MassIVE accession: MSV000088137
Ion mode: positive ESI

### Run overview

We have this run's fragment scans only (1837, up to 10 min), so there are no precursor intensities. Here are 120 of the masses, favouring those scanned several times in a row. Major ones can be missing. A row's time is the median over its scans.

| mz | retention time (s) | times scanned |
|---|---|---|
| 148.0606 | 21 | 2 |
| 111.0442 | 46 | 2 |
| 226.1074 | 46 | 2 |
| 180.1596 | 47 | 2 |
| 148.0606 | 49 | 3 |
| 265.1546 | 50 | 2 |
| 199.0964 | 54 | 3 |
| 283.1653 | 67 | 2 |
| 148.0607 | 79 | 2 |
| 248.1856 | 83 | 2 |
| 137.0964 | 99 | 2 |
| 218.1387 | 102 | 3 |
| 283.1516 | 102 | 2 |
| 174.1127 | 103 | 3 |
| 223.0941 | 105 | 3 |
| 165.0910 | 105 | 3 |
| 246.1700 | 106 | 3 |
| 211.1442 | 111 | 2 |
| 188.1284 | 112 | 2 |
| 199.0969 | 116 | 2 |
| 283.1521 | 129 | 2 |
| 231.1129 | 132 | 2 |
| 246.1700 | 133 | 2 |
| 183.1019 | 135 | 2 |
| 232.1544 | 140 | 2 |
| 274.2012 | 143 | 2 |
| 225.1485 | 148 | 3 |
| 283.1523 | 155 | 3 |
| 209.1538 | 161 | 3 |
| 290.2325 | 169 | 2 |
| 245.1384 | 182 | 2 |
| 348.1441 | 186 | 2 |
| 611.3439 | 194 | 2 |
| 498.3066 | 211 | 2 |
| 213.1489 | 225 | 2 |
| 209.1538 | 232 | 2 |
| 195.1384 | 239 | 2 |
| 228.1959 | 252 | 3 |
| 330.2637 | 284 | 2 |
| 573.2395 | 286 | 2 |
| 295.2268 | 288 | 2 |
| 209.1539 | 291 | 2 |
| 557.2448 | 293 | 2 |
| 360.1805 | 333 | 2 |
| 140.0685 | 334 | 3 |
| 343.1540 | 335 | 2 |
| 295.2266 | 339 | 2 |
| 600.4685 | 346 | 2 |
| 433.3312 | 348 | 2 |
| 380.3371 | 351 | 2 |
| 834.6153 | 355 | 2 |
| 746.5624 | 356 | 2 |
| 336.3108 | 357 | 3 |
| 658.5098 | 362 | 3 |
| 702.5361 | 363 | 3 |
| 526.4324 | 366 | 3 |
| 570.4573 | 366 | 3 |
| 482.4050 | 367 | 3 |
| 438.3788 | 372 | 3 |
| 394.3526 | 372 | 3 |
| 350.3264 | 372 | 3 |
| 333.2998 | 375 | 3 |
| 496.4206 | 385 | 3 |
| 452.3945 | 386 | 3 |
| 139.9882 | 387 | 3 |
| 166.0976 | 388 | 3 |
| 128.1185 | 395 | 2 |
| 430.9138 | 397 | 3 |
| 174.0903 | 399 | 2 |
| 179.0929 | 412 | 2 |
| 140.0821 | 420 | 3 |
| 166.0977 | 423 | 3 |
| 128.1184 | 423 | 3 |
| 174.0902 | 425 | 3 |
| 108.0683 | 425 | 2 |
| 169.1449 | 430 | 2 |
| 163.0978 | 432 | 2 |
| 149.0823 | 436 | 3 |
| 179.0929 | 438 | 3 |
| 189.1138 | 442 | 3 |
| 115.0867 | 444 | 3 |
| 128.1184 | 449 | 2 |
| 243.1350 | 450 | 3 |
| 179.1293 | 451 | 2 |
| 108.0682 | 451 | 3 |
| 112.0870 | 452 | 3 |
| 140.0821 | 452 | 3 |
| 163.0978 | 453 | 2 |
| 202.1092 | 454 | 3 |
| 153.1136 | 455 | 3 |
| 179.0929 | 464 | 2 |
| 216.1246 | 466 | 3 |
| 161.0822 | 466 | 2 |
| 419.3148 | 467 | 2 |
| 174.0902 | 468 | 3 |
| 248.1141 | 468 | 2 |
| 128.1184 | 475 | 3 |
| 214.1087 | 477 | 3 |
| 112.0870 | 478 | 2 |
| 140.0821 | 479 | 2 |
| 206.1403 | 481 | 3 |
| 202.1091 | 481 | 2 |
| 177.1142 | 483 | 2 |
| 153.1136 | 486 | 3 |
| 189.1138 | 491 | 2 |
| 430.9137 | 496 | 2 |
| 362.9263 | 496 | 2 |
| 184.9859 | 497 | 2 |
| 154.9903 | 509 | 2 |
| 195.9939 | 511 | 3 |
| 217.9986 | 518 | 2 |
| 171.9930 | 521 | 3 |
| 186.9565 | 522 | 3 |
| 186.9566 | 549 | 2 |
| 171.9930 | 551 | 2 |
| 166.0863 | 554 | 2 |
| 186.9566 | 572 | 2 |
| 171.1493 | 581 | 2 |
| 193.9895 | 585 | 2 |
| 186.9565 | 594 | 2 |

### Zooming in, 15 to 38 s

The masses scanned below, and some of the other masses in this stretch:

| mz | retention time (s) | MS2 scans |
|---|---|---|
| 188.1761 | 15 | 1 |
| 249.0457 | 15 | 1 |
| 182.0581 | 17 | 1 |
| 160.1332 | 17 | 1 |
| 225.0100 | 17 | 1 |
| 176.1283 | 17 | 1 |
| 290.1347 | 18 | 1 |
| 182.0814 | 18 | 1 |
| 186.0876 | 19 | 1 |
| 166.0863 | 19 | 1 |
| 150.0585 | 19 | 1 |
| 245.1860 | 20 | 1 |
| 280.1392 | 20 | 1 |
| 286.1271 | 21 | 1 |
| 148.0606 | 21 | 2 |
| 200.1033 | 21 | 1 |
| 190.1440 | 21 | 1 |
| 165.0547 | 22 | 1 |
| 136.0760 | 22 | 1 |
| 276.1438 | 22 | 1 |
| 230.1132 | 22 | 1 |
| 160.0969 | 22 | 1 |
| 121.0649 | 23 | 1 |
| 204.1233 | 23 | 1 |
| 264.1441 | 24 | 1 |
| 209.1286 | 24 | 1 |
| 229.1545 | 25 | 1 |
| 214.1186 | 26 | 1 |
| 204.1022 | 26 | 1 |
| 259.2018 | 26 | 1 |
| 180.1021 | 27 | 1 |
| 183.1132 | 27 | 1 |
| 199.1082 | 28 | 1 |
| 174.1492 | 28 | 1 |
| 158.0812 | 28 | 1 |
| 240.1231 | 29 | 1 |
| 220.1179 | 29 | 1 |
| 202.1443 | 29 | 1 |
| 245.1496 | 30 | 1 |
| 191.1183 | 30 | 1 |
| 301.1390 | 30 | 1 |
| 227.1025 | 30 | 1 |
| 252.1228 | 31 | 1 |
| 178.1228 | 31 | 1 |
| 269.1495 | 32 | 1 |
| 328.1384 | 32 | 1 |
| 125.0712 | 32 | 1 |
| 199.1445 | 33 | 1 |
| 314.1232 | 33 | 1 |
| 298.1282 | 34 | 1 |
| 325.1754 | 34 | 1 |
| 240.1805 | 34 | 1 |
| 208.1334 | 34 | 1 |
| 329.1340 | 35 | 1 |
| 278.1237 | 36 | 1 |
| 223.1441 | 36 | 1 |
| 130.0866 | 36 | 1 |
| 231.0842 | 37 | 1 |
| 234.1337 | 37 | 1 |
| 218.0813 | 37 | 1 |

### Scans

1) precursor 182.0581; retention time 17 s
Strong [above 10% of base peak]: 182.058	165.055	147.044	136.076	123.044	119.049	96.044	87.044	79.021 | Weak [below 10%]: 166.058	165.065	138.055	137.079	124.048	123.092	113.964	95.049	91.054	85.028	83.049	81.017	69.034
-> By mass alone: 123.044 C7H7O2+, 91.054 C7H7+, 87.044 C4H7O2+, 69.034 C4H5O+.

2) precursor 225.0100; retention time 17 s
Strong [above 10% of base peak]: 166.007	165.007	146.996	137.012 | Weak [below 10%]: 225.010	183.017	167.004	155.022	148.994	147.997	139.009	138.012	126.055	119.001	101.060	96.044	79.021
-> Tentative composition C7H10KN2O2S+.

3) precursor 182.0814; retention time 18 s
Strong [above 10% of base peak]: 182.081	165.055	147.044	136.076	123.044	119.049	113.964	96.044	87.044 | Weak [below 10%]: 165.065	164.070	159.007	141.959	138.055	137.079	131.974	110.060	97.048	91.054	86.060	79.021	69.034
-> Assigned ions: 165.055 C9H9O3+, 136.076 C8H10NO+, 96.044 C5H6NO+, 87.044 C4H7O2+. The ion is C9H12NO3+.

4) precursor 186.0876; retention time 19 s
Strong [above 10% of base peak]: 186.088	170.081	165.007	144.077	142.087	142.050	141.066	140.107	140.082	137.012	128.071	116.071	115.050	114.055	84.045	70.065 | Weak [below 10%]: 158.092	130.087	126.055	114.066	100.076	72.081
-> Tentative composition C7H12N3O3+.

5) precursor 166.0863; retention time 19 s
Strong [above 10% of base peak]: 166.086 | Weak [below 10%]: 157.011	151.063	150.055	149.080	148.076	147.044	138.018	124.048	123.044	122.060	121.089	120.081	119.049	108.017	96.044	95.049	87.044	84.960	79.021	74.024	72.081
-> The ion is C9H12NO2+.

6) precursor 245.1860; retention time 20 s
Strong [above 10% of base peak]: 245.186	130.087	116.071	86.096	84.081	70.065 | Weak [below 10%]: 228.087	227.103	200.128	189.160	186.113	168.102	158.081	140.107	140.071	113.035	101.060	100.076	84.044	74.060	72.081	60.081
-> The ion is C12H25N2O3+. Likely class: Carboxylic acids and derivatives.

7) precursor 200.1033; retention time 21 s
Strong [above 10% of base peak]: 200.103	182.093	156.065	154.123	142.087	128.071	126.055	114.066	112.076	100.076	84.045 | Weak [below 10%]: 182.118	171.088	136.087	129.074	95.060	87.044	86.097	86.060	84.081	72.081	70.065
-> Tentative composition C8H14N3O3+.

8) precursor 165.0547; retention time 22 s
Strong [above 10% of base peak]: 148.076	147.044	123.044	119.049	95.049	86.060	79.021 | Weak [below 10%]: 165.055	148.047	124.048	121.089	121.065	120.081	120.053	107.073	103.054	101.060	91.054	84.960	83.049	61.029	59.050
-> Fragment formulas: 123.044 C7H7O2+, 119.049 C8H7O+, 95.049 C6H7O+. The ion is C9H9O3+.

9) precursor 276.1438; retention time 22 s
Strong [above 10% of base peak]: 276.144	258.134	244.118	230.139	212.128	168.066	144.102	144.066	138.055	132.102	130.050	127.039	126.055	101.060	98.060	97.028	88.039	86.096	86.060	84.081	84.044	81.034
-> The ion is C12H22NO6+. Another ion of the same compound would help confirm this.

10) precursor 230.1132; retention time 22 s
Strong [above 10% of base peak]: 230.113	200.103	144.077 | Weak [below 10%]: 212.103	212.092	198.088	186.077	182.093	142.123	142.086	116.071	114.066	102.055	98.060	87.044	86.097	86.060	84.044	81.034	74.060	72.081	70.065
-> The ion is C9H16N3O4+.

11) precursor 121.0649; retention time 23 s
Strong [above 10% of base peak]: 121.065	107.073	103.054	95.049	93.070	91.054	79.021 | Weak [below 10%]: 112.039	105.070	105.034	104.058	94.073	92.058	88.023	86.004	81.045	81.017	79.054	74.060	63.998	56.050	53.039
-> The ion is C8H9O+.

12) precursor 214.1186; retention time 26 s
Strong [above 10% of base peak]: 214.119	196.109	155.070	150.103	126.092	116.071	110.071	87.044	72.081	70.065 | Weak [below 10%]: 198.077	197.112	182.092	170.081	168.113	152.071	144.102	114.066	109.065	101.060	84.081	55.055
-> Likely formula C9H15N3O3 ([M+H]+, ion C9H16N3O3+).
Structure candidates for C9H15N3O3 [M+H]+, most likely first: CC(C)C(NC(=O)C=CC(=N)N)C(=O)O (in silico) (0.10); none of these (0.90)

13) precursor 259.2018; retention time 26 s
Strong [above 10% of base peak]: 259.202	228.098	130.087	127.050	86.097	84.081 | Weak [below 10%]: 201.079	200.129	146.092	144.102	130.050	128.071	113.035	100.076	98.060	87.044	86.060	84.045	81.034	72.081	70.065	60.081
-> Precursor loses C3H9N to 200.129. Likely formula C13H26N2O3 ([M+H]+, ion C13H27N2O3+). Likely class: Carboxylic acids and derivatives.

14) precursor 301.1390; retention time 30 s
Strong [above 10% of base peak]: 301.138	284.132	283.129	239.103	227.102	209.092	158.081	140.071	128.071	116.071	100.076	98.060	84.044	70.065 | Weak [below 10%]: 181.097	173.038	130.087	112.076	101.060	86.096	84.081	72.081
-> Likely formula C13H20N2O6 ([M+H]+, ion C13H21N2O6+).

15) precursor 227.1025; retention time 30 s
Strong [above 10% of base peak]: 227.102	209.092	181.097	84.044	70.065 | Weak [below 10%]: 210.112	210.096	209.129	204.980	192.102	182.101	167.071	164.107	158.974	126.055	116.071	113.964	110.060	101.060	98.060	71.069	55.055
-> The ion is C10H15N2O4+. Likely class: Carboxylic acids and derivatives.

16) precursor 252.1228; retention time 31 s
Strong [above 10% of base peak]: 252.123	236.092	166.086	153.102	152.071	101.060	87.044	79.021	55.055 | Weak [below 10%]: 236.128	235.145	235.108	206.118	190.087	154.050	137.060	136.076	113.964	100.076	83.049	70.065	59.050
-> Assigned product ions: 166.086 C9H12NO2+, 152.071 C8H10NO2+, 101.060 C5H9O2+, 87.044 C4H7O2+. The ion is C13H18NO4+.

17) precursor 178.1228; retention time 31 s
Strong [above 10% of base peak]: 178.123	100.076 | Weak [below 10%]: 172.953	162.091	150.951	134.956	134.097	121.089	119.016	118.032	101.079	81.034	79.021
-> The ion is C11H16NO+.

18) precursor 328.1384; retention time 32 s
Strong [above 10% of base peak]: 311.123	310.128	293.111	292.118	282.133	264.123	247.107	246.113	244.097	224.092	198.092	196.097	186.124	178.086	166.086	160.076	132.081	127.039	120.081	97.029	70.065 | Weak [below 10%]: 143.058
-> Precursor loses H2O to 310.128, 2 H2O to 292.118, CH2O2 + H2O to 264.123, C6H10O5 to 166.086. Assigned ions: 310.128 C15H20NO6+, 292.118 C15H18NO5+. Likely formula C15H21NO7 ([M+H]+, ion C15H22NO7+).

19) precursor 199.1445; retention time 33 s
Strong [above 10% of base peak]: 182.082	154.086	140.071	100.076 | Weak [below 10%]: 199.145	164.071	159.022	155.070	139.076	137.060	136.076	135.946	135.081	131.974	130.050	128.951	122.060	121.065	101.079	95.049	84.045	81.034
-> Precursor loses C2H7N to 154.086, C3H9N to 140.071. Tentative composition C10H19N2O2+.

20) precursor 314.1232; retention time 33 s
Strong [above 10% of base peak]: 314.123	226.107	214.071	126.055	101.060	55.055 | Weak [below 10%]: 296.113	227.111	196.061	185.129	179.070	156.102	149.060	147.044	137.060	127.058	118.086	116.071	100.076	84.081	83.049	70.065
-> The ion is C14H20NO7+.

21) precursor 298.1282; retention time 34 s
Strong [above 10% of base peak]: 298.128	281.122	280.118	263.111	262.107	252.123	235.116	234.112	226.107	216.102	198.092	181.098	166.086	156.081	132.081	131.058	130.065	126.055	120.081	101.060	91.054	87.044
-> Likely formula C14H19NO6 ([M+H]+, ion C14H20NO6+). Likely class: Carboxylic acids and derivatives.
Structure candidates for C14H19NO6 [M+H]+, most likely first: O=C(O)C(Cc1ccccc1)NCC1(O)OCC(O)C1O (0.24); O=C(O)C(Cc1ccccc1)NCC(=O)C(O)C(O)CO (0.19); none of these (0.57)

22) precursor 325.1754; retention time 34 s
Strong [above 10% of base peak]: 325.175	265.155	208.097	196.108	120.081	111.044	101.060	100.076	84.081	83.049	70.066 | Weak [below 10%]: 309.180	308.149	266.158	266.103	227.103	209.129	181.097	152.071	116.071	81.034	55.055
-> Precursor loses NH3 to 308.149, C3H9N to 266.103, C2H4O2 to 265.155. Tentative composition C16H25N2O5+. This scan alone may not settle the call.

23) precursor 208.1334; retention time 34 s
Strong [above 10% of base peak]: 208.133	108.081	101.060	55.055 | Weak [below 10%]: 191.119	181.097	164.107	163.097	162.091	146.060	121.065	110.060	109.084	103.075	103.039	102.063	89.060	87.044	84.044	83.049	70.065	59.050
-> Assigned product ions: 110.060 C6H8NO+, 108.081 C7H10N+, 101.060 C5H9O2+, 55.055 C4H7+. The ion is C12H18NO2+.

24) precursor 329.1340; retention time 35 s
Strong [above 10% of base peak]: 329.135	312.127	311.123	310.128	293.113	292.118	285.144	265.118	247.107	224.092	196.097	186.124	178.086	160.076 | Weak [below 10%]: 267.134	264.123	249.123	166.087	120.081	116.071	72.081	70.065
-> Peaks explained: 311.123 C14H19N2O6+, 293.113 C14H17N2O5+, 196.097 C10H14NO3+. Likely formula C14H20N2O7 ([M+H]+, ion C14H21N2O7+).

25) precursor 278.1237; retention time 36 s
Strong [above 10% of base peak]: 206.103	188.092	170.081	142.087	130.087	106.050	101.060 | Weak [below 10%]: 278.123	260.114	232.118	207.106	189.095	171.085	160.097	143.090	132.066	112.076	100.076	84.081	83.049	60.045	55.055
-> Likely formula C11H19NO7 ([M+H]+, ion C11H20NO7+). Likely class: Carboxylic acids and derivatives.

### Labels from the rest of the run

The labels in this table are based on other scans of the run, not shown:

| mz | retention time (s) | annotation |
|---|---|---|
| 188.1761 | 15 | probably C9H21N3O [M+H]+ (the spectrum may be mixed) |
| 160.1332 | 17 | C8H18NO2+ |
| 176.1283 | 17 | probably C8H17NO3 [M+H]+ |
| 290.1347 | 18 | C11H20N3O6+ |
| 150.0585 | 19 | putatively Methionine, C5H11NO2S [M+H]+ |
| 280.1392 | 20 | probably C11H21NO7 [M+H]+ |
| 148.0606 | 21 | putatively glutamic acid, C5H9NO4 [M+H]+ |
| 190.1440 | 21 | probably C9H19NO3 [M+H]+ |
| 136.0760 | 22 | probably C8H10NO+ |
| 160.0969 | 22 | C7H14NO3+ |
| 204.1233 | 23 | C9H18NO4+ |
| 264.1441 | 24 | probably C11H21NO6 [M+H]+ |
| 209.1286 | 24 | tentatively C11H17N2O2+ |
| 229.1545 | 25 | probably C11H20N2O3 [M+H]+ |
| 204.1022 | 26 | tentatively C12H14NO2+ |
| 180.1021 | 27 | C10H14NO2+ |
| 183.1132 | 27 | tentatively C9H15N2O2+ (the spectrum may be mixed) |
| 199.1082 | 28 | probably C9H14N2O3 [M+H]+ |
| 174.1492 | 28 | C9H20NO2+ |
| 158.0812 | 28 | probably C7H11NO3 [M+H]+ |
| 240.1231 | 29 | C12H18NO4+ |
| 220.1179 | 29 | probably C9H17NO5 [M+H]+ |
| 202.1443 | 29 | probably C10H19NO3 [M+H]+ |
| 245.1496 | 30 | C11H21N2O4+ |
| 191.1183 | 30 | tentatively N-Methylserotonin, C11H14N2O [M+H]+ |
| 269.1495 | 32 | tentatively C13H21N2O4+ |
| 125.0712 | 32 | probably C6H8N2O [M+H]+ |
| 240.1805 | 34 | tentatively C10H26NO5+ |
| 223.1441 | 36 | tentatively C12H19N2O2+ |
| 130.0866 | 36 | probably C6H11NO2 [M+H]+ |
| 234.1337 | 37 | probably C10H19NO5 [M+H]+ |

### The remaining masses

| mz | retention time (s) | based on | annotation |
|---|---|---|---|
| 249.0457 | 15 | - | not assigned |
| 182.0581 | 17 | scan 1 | not assigned |
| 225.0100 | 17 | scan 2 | tentatively C7H10KN2O2S+ |
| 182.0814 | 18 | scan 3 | C9H12NO3+ |
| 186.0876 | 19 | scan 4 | tentatively C7H12N3O3+ |
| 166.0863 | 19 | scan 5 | C9H12NO2+ |
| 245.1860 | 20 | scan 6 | C12H25N2O3+ |
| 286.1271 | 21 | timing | probably [M+Na]+ of the molecule that gives 264.1441 (C11H21NO6) |
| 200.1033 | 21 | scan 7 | tentatively C8H14N3O3+ |
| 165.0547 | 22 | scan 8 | C9H9O3+ |
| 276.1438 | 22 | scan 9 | probably C12H22NO6+ |
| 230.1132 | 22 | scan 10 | C9H16N3O4+ |
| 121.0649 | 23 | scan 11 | C8H9O+ |
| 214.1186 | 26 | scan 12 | probably C9H15N3O3 [M+H]+ |
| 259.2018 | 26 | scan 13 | probably C13H26N2O3 [M+H]+ |
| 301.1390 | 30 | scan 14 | probably C13H20N2O6 [M+H]+ |
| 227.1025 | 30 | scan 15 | C10H15N2O4+ |
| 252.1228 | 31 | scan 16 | C13H18NO4+ |
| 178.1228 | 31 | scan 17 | C11H16NO+ |
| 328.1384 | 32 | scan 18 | probably C15H21NO7 [M+H]+ |
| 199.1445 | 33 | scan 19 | tentatively C10H19N2O2+ |
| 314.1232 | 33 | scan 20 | C14H20NO7+ |
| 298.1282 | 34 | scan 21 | probably C14H19NO6 [M+H]+ |
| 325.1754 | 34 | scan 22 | tentatively C16H25N2O5+ |
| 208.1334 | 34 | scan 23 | C12H18NO2+ |
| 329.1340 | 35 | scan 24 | probably C14H20N2O7 [M+H]+ |
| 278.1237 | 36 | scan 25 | probably C11H19NO7 [M+H]+ |
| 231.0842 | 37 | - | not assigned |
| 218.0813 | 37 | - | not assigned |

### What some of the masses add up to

- At 24 s, 2 masses probably come from one molecule, C11H21NO6: 264.1441 [M+H]+ and 286.1271 [M+Na]+.